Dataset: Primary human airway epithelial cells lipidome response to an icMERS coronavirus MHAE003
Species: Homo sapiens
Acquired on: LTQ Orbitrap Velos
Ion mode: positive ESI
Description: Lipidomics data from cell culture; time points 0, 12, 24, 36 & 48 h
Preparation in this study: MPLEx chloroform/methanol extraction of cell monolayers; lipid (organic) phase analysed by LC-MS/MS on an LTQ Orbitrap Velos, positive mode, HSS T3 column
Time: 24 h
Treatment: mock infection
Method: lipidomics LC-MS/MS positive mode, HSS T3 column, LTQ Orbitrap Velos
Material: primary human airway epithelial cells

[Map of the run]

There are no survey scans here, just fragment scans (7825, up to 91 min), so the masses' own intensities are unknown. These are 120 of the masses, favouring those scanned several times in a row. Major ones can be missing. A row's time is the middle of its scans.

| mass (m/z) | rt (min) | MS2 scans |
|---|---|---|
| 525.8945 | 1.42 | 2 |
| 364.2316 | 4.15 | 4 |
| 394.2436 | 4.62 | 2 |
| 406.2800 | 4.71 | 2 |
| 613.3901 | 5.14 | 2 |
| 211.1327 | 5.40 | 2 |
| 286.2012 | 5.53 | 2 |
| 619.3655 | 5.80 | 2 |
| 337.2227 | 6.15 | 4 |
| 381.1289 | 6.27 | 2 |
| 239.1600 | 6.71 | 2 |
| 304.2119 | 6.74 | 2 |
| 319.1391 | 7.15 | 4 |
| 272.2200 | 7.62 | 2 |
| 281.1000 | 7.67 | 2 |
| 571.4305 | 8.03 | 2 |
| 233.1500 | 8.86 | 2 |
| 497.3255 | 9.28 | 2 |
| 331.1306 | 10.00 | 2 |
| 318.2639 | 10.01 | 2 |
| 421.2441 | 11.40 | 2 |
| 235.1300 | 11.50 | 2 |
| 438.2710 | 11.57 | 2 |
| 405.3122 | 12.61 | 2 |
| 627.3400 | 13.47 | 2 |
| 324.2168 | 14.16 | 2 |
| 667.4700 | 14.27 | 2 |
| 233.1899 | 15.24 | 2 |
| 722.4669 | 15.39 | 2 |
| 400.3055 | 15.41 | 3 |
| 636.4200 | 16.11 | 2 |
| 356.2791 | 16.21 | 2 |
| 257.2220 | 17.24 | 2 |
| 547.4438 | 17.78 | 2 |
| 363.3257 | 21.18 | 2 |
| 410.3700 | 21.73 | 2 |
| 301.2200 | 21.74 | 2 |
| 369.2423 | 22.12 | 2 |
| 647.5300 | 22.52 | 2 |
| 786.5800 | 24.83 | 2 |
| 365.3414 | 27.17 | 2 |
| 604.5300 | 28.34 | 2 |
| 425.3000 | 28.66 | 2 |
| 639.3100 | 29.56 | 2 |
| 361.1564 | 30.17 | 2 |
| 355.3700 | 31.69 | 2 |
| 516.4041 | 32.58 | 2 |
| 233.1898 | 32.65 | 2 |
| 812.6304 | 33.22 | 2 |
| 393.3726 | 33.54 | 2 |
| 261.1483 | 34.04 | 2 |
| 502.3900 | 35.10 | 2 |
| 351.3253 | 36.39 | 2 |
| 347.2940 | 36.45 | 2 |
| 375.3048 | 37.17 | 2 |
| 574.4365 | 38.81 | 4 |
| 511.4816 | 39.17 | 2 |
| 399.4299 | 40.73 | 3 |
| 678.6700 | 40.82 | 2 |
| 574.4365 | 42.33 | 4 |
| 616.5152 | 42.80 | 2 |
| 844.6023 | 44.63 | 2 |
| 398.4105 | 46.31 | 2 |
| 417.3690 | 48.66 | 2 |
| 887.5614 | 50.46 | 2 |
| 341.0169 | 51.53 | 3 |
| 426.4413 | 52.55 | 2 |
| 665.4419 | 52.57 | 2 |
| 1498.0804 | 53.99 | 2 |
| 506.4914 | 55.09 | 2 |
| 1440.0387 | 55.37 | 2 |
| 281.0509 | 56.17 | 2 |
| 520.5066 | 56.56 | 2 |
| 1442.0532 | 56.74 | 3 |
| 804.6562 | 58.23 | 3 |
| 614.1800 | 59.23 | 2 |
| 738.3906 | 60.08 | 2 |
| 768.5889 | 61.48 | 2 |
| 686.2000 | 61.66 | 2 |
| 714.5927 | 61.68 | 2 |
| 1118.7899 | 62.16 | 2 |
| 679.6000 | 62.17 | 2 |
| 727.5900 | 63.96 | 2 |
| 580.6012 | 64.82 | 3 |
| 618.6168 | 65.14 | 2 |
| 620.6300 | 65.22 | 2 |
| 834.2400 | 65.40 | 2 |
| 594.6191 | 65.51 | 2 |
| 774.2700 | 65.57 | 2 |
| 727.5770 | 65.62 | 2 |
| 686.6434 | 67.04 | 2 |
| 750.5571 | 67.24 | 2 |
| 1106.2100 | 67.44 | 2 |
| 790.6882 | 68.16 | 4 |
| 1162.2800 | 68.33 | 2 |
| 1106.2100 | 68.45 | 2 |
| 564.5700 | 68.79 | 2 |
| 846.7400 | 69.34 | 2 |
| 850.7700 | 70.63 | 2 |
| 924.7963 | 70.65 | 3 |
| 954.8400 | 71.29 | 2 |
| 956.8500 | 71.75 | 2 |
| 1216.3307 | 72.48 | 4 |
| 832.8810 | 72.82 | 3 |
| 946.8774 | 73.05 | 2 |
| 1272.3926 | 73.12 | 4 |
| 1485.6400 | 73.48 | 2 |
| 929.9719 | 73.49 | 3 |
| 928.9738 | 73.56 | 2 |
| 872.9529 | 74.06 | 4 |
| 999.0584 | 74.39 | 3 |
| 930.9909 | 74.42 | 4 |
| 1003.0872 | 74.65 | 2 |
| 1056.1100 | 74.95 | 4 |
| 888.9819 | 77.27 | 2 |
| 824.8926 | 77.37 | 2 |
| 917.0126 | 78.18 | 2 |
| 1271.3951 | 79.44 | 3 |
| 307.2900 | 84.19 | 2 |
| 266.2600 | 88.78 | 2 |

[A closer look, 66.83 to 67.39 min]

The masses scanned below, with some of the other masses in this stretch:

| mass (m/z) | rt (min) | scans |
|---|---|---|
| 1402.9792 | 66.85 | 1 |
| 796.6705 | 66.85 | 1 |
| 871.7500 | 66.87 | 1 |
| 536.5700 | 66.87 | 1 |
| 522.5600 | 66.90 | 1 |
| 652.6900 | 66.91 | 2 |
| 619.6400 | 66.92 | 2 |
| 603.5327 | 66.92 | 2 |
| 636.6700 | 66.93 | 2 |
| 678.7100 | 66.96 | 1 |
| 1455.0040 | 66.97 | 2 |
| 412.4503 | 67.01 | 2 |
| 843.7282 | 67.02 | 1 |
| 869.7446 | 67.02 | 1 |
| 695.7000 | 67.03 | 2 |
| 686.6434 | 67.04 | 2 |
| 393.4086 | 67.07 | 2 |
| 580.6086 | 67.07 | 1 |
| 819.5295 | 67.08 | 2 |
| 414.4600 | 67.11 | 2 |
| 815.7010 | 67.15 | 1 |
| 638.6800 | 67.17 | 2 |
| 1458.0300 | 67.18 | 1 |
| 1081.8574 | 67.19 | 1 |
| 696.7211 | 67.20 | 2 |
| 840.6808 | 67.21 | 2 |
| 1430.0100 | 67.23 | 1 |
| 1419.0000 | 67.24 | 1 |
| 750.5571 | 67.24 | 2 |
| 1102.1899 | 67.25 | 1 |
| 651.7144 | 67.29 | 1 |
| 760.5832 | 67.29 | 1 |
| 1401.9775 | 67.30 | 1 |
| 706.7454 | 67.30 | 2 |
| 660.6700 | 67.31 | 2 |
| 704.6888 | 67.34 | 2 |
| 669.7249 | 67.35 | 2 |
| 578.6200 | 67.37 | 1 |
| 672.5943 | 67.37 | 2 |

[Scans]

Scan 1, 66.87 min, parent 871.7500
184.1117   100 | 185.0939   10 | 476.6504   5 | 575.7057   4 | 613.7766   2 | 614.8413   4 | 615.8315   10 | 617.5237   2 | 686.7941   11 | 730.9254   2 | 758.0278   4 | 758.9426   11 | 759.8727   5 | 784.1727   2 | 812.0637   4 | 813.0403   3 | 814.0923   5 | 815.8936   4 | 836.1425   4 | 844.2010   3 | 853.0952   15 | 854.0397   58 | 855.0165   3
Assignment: A weak lead: SM 46:2;O2, C51H101N2O6P, [M+H]+. What was isolated is the M+2 isotope of that ion. (p = 0.50)

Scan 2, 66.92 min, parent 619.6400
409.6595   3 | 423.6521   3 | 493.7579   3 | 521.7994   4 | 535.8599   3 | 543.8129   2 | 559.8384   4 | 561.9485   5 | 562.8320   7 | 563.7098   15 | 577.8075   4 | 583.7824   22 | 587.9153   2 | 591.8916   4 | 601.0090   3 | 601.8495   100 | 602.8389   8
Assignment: The ion is C42H83O2+. This scan alone may not settle the call.

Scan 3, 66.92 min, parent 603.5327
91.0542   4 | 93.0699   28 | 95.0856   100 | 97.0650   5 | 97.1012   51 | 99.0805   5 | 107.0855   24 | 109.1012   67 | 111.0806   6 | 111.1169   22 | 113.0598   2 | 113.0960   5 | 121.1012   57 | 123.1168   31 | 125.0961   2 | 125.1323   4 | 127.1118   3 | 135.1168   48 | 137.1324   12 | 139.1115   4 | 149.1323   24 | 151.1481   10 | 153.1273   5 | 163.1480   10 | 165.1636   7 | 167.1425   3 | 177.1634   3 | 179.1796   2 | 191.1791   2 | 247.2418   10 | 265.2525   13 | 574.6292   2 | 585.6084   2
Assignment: Likely formula C39H72O5 ([M+H-H2O]+, ion C39H71O4+). (p = 0.88). Class: Glycerolipids.
Annotated peaks: 91.0542: C7H7+; 93.0699: C7H9+; 95.0856: C7H11+; 97.0650: C6H9O+; 97.1012: C7H13+; 99.0805: C6H11O+; 107.0855: C8H11+; 109.1012: C8H13+; 111.0806: C7H11O+; 111.1169: C8H15+; 113.0960: C7H13O+; 121.1012: C9H13+; 123.1168: C9H15+; 135.1168: C10H15+; 137.1324: C10H17+; 139.1115: C9H15O+; 149.1323: C11H17+; 151.1481: C11H19+; 153.1273: C10H17O+; 163.1480: C12H19+; 165.1636: C12H21+; 247.2418: C18H31+; 265.2525: C18H33O+

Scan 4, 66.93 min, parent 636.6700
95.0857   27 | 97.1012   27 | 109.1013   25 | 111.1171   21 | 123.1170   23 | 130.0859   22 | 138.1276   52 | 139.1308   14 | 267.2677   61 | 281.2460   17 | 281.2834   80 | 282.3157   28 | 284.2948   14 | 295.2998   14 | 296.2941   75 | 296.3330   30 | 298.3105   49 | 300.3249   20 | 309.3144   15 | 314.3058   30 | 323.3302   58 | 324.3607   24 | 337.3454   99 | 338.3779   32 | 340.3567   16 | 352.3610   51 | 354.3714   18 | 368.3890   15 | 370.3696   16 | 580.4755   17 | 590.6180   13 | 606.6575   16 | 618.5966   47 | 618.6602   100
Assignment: Neutral losses: H2O to 618.6602. Small ions: 138.1276 C9H16N+, 123.1170 C9H15+, 111.1171 C8H15+, 109.1013 C8H13+, 97.1012 C7H13+, 95.0857 C7H11+. Formula: undetermined. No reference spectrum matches.

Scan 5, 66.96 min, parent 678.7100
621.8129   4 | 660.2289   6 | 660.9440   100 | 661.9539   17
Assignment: Reads as inorganic or metal-containing ion. This scan alone may not settle the call. (p = 0.77)

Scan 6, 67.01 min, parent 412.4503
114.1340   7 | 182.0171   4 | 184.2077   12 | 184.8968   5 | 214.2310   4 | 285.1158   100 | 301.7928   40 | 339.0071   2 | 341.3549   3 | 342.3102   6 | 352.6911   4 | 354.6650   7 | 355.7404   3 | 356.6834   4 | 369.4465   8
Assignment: The ion is C27H58NO+. This scan alone may not settle the call. Much of the strong signal is not assigned to this ion.

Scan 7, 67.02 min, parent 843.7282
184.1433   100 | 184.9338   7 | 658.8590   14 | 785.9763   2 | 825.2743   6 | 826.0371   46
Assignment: The ion is C49H100N2O6P+. This scan alone may not settle the call. Much of the strong signal is not assigned to this ion.

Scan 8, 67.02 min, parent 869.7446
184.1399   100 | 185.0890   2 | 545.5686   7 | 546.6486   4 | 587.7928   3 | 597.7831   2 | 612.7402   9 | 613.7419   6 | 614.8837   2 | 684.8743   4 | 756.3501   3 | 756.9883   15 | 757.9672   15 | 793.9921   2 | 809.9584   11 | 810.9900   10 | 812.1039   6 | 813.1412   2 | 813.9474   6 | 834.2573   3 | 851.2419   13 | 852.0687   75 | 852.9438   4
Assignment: Best ion formula, uncertain: C51H102N2O6P+. This scan alone may not settle the call. Much of the strong signal is not assigned to this ion.

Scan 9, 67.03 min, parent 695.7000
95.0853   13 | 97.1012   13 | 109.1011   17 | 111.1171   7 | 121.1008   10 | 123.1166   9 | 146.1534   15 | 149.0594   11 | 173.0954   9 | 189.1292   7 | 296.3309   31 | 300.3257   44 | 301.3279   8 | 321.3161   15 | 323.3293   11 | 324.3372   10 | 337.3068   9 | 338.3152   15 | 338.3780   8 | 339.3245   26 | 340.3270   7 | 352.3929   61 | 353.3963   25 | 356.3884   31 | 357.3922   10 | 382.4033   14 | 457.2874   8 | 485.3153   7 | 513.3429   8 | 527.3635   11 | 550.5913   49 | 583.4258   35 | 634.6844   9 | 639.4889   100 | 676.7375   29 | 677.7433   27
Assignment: Small ions: 146.1534 C8H20NO+, 123.1166 C9H15+, 121.1008 C9H13+, 111.1171 C8H15+, 109.1011 C8H13+, 97.1012 C7H13+, 95.0853 C7H11+. Formula: undetermined. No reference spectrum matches.

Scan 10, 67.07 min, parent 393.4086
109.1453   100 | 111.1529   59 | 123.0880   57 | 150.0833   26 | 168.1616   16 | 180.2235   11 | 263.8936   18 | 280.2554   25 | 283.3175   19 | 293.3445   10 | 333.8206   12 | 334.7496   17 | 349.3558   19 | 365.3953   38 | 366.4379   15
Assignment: The ion is C27H53O+. This scan alone may not settle the call.

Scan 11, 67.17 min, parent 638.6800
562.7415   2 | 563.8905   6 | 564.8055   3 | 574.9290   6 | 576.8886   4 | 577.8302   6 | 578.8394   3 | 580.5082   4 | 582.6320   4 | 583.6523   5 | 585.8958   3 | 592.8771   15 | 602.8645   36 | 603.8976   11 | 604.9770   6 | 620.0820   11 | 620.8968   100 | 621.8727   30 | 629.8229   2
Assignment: Best ion formula, uncertain: C42H88NO2+. This scan alone may not settle the call.

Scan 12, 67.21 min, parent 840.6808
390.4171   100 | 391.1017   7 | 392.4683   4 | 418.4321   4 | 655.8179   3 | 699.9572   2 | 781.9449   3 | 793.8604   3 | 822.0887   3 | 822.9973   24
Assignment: The ion is C49H95NO7P+. This scan alone may not settle the call. Much of the strong signal is not assigned to this ion.

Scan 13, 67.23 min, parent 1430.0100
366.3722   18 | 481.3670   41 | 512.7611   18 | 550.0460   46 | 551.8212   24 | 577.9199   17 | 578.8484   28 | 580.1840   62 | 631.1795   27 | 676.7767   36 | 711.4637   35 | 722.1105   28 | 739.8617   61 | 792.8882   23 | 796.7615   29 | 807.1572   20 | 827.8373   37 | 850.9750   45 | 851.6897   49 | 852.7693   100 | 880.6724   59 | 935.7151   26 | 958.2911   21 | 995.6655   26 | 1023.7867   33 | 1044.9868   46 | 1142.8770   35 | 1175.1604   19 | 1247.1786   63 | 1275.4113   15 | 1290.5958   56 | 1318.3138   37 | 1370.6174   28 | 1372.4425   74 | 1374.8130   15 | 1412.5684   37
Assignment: Best ion formula, uncertain: C79H147O17P2+. Another ion of the same compound would help confirm this. Much of the strong signal is not assigned to this ion.

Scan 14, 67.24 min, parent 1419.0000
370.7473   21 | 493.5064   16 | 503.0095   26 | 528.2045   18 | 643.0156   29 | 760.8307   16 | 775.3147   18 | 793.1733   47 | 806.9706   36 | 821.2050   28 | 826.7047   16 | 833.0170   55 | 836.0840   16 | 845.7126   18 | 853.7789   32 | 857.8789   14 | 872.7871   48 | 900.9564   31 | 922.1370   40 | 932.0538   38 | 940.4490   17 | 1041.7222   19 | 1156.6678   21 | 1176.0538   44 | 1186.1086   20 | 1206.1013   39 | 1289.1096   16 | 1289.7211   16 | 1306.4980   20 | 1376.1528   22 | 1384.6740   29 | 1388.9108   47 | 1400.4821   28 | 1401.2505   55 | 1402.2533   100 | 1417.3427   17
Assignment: Best ion formula, uncertain: C77H146NO17P2+. This scan alone may not settle the call. Much of the strong signal is not assigned to this ion.

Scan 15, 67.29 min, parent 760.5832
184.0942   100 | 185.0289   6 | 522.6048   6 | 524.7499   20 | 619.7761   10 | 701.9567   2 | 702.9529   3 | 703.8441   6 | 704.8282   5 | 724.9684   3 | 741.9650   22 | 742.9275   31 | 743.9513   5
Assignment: Best ion formula, uncertain: C42H83NO8P+.

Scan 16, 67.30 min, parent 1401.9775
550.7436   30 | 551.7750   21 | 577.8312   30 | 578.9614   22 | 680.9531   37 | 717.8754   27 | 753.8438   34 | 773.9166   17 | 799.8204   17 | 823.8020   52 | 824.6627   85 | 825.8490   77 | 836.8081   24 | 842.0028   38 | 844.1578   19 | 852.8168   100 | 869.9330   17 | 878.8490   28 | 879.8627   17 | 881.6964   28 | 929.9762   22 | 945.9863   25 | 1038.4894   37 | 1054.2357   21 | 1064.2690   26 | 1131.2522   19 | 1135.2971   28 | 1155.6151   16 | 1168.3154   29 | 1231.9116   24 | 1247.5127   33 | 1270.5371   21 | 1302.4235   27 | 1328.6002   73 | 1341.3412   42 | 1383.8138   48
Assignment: Best ion formula, uncertain: C77H143O17P2+. Another ion of the same compound would help confirm this. Much of the strong signal is not assigned to this ion.

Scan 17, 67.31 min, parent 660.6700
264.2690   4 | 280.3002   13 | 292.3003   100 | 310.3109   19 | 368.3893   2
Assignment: Candidate ion formulas, none certain: C43H86N3O+ 0.64. The first would be C43H85N3O as [M+H]+. If C43H86N3O+: fragments: 310.3109 C20H40NO+, 292.3003 C20H38N+, 280.3002 C19H38N+, 264.2690 C18H34N+. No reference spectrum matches.

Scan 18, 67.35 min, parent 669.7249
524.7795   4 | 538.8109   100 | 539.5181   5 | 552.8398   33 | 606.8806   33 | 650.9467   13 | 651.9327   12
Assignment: Reads as inorganic or metal-containing ion. This scan alone may not settle the call. (p = 0.75)

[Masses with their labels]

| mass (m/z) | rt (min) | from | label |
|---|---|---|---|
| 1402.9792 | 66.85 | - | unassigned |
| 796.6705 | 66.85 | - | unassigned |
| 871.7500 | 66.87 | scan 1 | perhaps an isotope peak of C51H102N2O6P+ |
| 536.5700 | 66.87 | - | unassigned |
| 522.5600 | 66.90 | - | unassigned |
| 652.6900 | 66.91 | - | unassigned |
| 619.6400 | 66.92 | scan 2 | probably C42H83O2+ |
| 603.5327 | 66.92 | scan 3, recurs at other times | probably C39H72O5 [M+H-H2O]+ (perhaps background, or a peak's tail) |
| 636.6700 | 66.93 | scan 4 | unassigned |
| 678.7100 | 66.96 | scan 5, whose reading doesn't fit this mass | unassigned |
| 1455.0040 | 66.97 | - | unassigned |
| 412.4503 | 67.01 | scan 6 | probably C27H58NO+ (the spectrum may be mixed) |
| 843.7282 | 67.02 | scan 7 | probably C49H100N2O6P+ (the spectrum may be mixed) |
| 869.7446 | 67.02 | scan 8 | tentatively C51H102N2O6P+ (the spectrum may be mixed) |
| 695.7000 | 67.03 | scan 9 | unassigned |
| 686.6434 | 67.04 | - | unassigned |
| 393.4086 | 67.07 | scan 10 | probably C27H53O+ |
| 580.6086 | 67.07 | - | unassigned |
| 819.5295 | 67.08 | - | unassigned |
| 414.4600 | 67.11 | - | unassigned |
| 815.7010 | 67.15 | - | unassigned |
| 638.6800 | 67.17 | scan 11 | tentatively C42H88NO2+ |
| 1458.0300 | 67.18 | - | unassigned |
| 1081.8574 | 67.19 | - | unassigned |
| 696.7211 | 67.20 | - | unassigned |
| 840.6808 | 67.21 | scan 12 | probably C49H95NO7P+ (the spectrum may be mixed) |
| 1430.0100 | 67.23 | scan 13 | tentatively C79H147O17P2+ (the spectrum may be mixed) |
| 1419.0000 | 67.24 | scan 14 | tentatively C77H146NO17P2+ (the spectrum may be mixed) |
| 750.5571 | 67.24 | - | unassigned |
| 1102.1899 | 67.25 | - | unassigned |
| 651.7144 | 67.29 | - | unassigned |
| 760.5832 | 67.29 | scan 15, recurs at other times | tentatively C42H83NO8P+ (perhaps background, or a peak's tail) |
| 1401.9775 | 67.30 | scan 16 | tentatively C77H143O17P2+ (the spectrum may be mixed) |
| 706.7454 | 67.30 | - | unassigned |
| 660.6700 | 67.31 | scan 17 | unassigned |
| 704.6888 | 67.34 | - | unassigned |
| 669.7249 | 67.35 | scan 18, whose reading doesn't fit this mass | unassigned |
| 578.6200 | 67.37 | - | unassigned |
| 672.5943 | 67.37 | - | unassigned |